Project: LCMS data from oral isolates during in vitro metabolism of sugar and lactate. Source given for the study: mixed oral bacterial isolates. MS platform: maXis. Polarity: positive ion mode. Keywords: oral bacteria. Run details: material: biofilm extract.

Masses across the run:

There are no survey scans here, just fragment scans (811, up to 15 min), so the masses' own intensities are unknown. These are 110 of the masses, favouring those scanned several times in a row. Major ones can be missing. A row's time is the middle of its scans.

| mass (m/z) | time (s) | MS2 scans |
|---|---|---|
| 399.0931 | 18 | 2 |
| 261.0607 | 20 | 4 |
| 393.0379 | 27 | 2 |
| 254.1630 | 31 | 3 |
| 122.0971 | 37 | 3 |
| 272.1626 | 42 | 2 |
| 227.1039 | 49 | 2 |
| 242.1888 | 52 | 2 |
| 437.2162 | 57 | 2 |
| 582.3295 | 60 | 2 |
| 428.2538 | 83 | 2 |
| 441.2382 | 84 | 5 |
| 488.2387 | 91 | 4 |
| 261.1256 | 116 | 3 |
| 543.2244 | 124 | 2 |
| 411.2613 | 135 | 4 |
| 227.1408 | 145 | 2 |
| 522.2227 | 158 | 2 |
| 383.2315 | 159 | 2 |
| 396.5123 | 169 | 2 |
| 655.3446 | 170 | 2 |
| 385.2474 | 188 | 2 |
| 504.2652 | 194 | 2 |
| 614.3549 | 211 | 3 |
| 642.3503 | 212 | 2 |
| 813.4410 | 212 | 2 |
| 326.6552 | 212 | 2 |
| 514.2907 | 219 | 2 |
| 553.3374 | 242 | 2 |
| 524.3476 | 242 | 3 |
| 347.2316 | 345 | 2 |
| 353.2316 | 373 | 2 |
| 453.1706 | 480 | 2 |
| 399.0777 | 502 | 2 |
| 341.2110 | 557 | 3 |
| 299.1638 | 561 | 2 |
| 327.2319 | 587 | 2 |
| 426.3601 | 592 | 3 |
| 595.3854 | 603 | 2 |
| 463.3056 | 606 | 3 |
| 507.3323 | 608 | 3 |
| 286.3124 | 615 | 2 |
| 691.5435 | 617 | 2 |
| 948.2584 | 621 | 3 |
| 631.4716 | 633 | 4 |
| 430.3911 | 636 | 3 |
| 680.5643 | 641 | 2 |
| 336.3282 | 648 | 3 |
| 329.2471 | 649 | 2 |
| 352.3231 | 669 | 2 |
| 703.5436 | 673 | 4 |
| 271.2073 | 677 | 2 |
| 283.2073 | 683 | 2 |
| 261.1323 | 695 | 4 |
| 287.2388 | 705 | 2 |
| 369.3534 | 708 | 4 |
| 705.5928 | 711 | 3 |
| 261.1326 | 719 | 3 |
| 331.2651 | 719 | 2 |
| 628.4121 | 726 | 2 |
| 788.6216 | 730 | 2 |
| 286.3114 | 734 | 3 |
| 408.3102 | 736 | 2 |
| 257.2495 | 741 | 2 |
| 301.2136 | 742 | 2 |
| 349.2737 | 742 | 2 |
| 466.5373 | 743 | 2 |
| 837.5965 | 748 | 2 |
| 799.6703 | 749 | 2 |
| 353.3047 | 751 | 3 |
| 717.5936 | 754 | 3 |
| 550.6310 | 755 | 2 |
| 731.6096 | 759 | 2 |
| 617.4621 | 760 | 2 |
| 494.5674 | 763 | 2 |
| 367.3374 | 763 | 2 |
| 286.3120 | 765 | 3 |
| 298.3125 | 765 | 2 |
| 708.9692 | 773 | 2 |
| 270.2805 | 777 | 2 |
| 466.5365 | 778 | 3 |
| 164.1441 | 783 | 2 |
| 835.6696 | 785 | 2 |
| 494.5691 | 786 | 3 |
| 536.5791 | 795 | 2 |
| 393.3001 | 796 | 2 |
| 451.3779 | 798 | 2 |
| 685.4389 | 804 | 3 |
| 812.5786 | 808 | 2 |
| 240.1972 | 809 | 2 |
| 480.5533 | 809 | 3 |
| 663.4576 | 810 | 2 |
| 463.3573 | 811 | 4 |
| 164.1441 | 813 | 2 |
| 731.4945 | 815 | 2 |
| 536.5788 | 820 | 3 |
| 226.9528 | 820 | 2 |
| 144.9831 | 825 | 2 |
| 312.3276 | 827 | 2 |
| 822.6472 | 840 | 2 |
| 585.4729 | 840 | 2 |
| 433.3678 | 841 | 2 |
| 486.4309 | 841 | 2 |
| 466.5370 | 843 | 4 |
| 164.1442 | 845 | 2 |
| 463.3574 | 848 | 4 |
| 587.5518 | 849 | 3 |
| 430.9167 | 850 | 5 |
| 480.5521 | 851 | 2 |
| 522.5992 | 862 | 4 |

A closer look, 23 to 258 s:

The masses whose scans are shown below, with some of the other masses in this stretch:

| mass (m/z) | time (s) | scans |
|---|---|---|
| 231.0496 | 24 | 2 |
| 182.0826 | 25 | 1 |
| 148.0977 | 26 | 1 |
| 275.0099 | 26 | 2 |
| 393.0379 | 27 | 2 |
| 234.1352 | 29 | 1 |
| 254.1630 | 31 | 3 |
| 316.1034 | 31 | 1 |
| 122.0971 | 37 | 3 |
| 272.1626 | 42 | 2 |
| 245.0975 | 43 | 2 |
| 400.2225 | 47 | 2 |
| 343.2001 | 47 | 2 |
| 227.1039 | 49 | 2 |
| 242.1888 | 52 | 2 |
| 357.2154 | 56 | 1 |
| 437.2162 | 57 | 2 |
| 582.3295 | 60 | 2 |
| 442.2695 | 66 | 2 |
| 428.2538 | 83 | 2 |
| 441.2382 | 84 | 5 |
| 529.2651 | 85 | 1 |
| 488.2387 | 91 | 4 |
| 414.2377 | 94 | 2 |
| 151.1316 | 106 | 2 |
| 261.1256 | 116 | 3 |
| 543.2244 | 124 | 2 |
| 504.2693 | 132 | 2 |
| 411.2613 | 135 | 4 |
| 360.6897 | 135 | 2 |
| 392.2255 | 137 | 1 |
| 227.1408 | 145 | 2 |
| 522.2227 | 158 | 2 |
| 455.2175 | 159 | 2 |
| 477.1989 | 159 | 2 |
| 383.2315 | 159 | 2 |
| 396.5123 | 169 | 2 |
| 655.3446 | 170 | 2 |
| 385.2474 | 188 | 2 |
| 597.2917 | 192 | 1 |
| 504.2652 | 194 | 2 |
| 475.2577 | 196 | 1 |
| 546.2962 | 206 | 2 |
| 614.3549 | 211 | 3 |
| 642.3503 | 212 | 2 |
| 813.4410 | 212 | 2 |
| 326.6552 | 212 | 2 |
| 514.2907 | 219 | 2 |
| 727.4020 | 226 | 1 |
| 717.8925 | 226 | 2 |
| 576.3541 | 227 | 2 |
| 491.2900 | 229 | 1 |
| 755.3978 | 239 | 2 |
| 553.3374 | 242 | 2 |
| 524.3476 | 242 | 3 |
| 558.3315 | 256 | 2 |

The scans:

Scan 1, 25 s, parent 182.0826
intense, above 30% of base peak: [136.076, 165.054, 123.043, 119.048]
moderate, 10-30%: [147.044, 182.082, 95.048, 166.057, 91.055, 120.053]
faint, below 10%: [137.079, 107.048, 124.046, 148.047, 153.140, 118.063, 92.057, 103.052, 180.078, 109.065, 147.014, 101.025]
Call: The ion is C9H12NO3+. Estimated probability 1.00. Likely class: Carboxylic acids and derivatives.
Assigned peaks:
91.055 C7H7+ (loss of C2H5NO3)
95.048 C6H7O+ (loss of C3H5NO2)
107.048 C7H7O+ (loss of C2H5NO2)
119.048 C8H7O+ (loss of CH5NO2)
123.043 C7H7O2+ (loss of C2H5NO)
136.076 C8H10NO+ (loss of CH2O2)
147.044 C9H7O2+ (loss of H2O + NH3)
165.054 C9H9O3+ (loss of NH3)
182.082 precursor

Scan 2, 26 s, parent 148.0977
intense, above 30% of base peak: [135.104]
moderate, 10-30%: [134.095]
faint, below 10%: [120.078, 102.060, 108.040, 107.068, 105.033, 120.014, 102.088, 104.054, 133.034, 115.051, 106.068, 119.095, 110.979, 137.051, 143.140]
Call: Best ion formula, uncertain: C6H14NO3+. Much of the strong signal is not assigned to this ion.

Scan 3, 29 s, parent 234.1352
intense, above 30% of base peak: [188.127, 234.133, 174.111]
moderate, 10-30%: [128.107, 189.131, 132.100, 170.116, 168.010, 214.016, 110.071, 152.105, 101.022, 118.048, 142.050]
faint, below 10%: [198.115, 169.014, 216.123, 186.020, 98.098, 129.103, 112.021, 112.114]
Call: Ion C10H20NO5+, likely [M+H]+ of C10H19NO5; structure open. Estimated probability 0.71. Likely class: Carboxylic acids and derivatives.
Assigned peaks:
98.098 C6H12N+
101.022 C4H5O3+
118.048 C4H8NO3+
128.107 C7H14NO+
132.100 C6H14NO2+
152.105 C9H14NO+
170.116 C9H16NO2+ (loss of CH2O2 + H2O)
174.111 C8H16NO3+ (loss of C2H4O2)
188.127 C9H18NO3+ (loss of CH2O2)
216.123 C10H18NO4+ (loss of H2O)
234.133 precursor

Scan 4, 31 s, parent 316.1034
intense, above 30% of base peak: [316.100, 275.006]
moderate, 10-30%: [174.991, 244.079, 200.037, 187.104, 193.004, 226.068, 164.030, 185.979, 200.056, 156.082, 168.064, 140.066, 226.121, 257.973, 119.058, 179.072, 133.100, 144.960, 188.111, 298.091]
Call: Best ion formula, uncertain: C11H19NNaO8+. This ion alone may not settle the call.

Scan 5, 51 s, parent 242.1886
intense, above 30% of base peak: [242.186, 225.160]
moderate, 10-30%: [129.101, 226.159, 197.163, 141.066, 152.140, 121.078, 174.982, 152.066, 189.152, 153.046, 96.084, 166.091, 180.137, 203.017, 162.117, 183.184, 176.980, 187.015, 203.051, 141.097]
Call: Best ion formula, uncertain: C12H24N3O2+. This scan alone may not settle the call.

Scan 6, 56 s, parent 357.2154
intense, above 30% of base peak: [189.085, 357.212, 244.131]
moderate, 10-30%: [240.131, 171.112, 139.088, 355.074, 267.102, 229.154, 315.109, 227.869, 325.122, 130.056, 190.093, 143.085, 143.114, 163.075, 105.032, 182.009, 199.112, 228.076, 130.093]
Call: No formula scored well. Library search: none.

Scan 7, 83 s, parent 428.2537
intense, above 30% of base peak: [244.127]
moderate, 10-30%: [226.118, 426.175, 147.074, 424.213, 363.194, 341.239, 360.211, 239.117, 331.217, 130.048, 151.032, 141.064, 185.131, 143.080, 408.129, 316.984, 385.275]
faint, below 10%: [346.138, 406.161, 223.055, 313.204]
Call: Ion C19H34N5O6+, likely [M+H]+ of C19H33N5O6; structure open. Estimated probability 0.85. Likely class: Polypeptides. This scan alone may not settle the call.
Chance of each structure for C19H33N5O6 [M+H]+:
CCC(C)C(NC(=O)C(C)N)C(=O)N1CCCC1C(=O)NC(CCC(N)=O)C(=O)O (in silico), p=0.11
CC(C)CC(NC(=O)C(C)N)C(=O)N1CCCC1C(=O)NC(CCC(N)=O)C(=O)O (in silico), p=0.07
not listed, p=0.82
Assigned peaks:
143.080 C6H11N2O2+
185.131 C14H17+
226.118 C10H16N3O3+
360.211 C16H30N3O6+ (loss of C3H4N2)

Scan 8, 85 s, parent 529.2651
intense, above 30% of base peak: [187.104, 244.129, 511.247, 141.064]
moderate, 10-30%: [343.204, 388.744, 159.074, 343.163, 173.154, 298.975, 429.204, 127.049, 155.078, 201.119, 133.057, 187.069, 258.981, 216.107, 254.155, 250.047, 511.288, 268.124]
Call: Precursor loses H2O to 511.247. No formula scored well. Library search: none.

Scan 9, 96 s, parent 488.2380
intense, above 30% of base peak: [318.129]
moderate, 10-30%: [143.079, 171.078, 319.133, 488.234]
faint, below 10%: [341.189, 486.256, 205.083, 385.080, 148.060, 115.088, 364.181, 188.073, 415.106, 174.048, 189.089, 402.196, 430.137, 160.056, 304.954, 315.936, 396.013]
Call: Tentatively Cc1ncsc1-c1ccc(CNC(=O)C2CC(O)CN2C(=O)C(NC(=O)CN)C(C)(C)C)cc1 or a related isomer (C24H33N5O4S, [M+H]+). This scan alone may not settle the call. Estimated probability 0.65.
Assigned peaks:
115.088 C5H11N2O+
188.073 C8H14NO2S+
488.234 precursor

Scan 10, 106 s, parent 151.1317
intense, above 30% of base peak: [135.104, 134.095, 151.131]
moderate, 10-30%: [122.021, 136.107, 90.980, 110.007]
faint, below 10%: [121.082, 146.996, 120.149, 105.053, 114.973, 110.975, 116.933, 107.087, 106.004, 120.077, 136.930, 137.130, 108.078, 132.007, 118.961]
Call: No formula scored well. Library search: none.

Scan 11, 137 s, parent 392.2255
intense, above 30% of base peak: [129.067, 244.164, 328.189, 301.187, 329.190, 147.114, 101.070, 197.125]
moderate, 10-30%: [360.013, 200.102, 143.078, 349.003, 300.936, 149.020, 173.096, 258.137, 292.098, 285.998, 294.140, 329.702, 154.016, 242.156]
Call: By mass alone: 101.070 C4H9N2O+. No formula scored well. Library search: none.

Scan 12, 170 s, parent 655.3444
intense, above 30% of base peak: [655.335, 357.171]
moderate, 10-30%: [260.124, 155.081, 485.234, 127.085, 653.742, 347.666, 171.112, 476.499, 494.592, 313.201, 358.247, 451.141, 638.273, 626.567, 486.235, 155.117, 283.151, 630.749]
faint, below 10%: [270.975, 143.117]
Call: No formula scored well. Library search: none.

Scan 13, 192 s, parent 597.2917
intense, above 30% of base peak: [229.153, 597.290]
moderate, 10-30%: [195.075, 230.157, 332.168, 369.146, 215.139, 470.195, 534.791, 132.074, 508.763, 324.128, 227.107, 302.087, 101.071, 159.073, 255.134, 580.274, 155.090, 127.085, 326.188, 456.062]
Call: By mass alone: 101.071 C4H9N2O+. No formula scored well. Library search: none.

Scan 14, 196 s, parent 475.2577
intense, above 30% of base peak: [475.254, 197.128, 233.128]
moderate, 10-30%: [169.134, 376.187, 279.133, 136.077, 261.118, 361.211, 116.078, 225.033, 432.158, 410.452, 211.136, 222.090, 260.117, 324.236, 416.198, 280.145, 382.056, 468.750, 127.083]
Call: Ion C24H35N4O6+, likely [M+H]+ of C24H34N4O6; structure open. This scan alone may not settle the call. Estimated probability 0.82.
Chance of each structure for C24H34N4O6 [M+H]+:
CC(C)C(N)C(=O)N1CCCC1C(=O)NC(Cc1ccc(O)cc1)C(=O)N1CCCC1C(=O)O (in silico), p=0.15
not listed, p=0.85
Assigned peaks:
136.077 C8H10NO+
169.134 C9H17N2O+
197.128 C10H17N2O2+
222.090 C15H12NO+
233.128 C13H17N2O2+
260.117 C17H14N3+
261.118 C9H17N4O5+
279.133 C14H19N2O4+
280.145 C17H18N3O+
376.187 C19H26N3O5+ (loss of C5H9NO)
475.254 precursor

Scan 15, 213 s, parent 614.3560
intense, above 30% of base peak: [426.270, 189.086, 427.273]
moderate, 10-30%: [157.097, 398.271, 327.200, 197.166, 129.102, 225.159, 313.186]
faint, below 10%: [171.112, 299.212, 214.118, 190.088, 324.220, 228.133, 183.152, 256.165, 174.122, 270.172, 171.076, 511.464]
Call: Ion C27H48N7O9+, likely [M+H]+ of C27H47N7O9; structure open. This scan alone may not settle the call. Estimated probability 0.74.
Assigned peaks:
129.102 C6H13N2O+
157.097 C7H13N2O2+
171.076 C7H11N2O3+
171.112 C8H15N2O2+
197.166 C11H21N2O+
214.118 C9H16N3O3+
225.159 C12H21N2O2+
228.133 C10H18N3O3+
256.165 C12H22N3O3+
299.212 C19H27N2O+

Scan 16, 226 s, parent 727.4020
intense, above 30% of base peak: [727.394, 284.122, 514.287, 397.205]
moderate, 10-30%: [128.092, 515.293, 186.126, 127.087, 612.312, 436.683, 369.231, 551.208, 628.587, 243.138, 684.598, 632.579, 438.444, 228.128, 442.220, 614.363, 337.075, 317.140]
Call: No formula scored well. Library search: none.

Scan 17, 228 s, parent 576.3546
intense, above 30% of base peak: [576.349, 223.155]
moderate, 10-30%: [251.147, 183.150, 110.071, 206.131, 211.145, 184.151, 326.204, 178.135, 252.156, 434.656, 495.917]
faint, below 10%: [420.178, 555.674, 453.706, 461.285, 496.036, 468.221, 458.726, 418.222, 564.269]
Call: Ion C28H46N7O6+, likely [M+H]+ of C28H45N7O6; structure open. This scan alone may not settle the call. Estimated probability 0.92.
Assigned peaks:
110.071 C5H8N3+
178.135 C10H16N3+
183.150 C10H19N2O+
211.145 C11H19N2O2+
576.349 precursor

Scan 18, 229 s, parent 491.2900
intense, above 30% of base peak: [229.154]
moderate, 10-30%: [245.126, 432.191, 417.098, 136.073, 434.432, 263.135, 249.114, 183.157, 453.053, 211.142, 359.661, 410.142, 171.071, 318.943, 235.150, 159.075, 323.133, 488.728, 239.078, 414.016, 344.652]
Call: Best ion formula, uncertain: C25H39N4O6+. Estimated probability 0.57.
Chance of each structure for C25H38N4O6 [M+H]+:
tyrosyl-l-valyl-l-prolyl-l-leucine, CC(C)CC(NC(=O)C1CCCN1C(=O)C(NC(=O)C(N)Cc1ccc(O)cc1)C(C)C)C(=O)O, p=0.20
not listed, p=0.80
Assigned peaks:
159.075 C6H11N2O3+
211.142 C11H19N2O2+
229.154 C11H21N2O3+
235.150 C18H19+
239.078 C9H11N4O4+
263.135 C9H19N4O5+
323.133 C14H19N4O5+

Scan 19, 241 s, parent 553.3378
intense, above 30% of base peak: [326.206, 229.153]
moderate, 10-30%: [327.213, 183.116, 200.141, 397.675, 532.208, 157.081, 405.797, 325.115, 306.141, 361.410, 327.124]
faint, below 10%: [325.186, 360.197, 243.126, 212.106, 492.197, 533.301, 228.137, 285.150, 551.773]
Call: Best ion formula, uncertain: C26H45N6O7+. This spectrum alone may not be enough to confirm it. Estimated probability 0.57.
Chance of each structure for C26H44N6O7 [M+H]+:
CC(C)CC(N)C(=O)N1CCCC1C(=O)NC(C(=O)N1CCCC1C(=O)NC(CCC(N)=O)C(=O)O)C(C)C, p=0.23
CCC(C)C(N)C(=O)N1CCCC1C(=O)NC(C(=O)N1CCCC1C(=O)NC(CCC(N)=O)C(=O)O)C(C)C (in silico), p=0.04
not listed, p=0.73
Assigned peaks:
183.116 C14H15+
212.106 C14H14NO+
228.137 C15H18NO+
229.153 C11H21N2O3+
243.126 C13H15N4O+
325.115 C13H17N4O6+

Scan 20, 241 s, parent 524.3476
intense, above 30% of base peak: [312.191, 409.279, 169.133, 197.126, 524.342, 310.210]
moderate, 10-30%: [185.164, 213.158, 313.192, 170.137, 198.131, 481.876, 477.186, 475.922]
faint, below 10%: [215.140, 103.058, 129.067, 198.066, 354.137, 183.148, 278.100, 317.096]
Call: Best ion formula, uncertain: C26H46N5O6+. Estimated probability 0.68.
Chance of each structure for C26H45N5O6 [M+H]+:
CC(C)CC(NC(=O)C(N)C(C)C)C(=O)N1CCCC1C(=O)NC(C(=O)N1CCCC1C(=O)O)C(C)C, p=0.13
CCC(C)C(N)C(=O)NC(C(=O)N1CCCC1C(=O)NC(C(=O)N1CCCC1C(=O)O)C(C)C)C(C)C (in silico), p=0.03
not listed, p=0.84
Assigned peaks:
129.067 C5H9N2O2+
169.133 C9H17N2O+
183.148 C10H19N2O+
185.164 C10H21N2O+
198.066 C11H8N3O+
213.158 C11H21N2O2+
312.191 C15H26N3O4+
354.137 C14H20N5O6+
409.279 C21H37N4O4+
524.342 precursor

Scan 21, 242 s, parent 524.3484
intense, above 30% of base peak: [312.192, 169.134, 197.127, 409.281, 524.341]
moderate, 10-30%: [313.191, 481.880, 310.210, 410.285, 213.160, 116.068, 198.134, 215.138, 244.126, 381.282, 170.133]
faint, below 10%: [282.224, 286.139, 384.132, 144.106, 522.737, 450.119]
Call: Best ion formula, uncertain: C26H46N5O6+. Estimated probability 0.54.
Chance of each structure for C26H45N5O6 [M+H]+:
CC(C)CC(NC(=O)C(N)C(C)C)C(=O)N1CCCC1C(=O)NC(C(=O)N1CCCC1C(=O)O)C(C)C, p=0.14
not listed, p=0.86
Assigned peaks:
169.134 C9H17N2O+
198.134 C8H16N5O+
213.160 C11H21N2O2+
215.138 C10H19N2O3+
244.126 C5H18N5O6+
282.224 C20H28N+
286.139 C12H20N3O5+
312.192 C15H26N3O4+
409.281 C21H37N4O4+
524.341 precursor

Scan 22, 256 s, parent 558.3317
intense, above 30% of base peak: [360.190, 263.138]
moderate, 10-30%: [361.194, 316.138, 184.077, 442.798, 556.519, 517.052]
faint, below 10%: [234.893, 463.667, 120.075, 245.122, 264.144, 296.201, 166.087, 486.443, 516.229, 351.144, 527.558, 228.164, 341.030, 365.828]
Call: Best ion formula, uncertain: C29H44N5O6+. Estimated probability 0.54.
Assigned peaks:
120.075 C3H10N3O2+
166.087 C9H12NO2+
184.077 C12H10NO+
245.122 C9H17N4O4+
263.138 C14H19N2O3+
296.201 C20H26NO+
316.138 C15H18N5O3+

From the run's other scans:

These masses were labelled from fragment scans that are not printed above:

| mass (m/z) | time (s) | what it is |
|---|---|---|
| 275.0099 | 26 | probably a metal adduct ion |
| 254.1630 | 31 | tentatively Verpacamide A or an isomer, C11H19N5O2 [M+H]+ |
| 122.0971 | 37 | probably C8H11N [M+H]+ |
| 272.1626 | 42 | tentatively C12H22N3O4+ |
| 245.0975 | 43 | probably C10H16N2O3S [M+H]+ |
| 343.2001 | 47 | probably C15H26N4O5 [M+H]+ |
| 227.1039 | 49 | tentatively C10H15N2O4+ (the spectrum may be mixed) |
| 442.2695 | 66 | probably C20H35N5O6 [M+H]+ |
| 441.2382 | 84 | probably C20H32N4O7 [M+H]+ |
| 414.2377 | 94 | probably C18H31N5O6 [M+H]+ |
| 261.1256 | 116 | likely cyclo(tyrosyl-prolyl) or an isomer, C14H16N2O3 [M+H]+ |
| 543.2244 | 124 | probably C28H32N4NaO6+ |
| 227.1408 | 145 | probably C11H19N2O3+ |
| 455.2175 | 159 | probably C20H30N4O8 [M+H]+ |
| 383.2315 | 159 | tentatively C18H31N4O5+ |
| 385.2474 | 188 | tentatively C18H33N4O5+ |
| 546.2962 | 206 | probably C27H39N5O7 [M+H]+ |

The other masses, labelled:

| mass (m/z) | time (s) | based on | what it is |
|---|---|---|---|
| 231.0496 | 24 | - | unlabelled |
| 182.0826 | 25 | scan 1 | C9H12NO3+ |
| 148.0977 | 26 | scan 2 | tentatively C6H14NO3+ (the spectrum may be mixed) |
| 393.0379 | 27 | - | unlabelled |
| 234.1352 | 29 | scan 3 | probably C10H19NO5 [M+H]+ |
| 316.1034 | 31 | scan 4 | tentatively C11H19NNaO8+ |
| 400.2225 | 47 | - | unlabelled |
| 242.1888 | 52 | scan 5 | tentatively C12H24N3O2+ |
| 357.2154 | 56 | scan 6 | unlabelled |
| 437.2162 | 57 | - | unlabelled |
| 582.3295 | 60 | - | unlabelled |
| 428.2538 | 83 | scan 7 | probably C19H33N5O6 [M+H]+ |
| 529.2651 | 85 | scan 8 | unlabelled |
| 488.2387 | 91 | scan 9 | tentatively Cc1ncsc1-c1ccc(CNC(=O)C2CC(O)CN2C(=O)C(NC(=O)CN)C(C)(C)C)cc1 or an isomer, C24H33N5O4S [M+H]+ |
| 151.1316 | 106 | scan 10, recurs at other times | unlabelled (perhaps background, or a peak's tail) |
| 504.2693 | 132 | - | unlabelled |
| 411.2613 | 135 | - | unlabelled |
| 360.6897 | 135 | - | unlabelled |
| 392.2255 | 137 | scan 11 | unlabelled |
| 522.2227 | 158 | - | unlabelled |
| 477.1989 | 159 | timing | probably [M+Na]+ of the molecule that gives 455.2175 (C20H30N4O8) |
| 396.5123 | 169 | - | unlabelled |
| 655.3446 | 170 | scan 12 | unlabelled |
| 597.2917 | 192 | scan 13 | unlabelled |
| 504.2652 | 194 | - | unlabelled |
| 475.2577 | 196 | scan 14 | probably C24H34N4O6 [M+H]+ |
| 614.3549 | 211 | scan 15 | probably C27H47N7O9 [M+H]+ |
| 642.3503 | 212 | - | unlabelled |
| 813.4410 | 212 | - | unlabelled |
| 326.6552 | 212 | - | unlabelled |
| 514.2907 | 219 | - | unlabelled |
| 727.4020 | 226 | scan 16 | unlabelled |
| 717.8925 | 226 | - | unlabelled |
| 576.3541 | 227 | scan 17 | probably C28H45N7O6 [M+H]+ |
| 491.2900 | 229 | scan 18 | tentatively C25H39N4O6+ |
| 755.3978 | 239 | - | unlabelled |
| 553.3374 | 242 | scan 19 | tentatively C26H45N6O7+ |
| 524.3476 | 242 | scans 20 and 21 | tentatively C26H46N5O6+ |
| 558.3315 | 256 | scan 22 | tentatively C29H44N5O6+ |

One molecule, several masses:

- At 159 s, 2 masses probably come from one molecule, C20H30N4O8: 455.2175 [M+H]+ and 477.1989 [M+Na]+.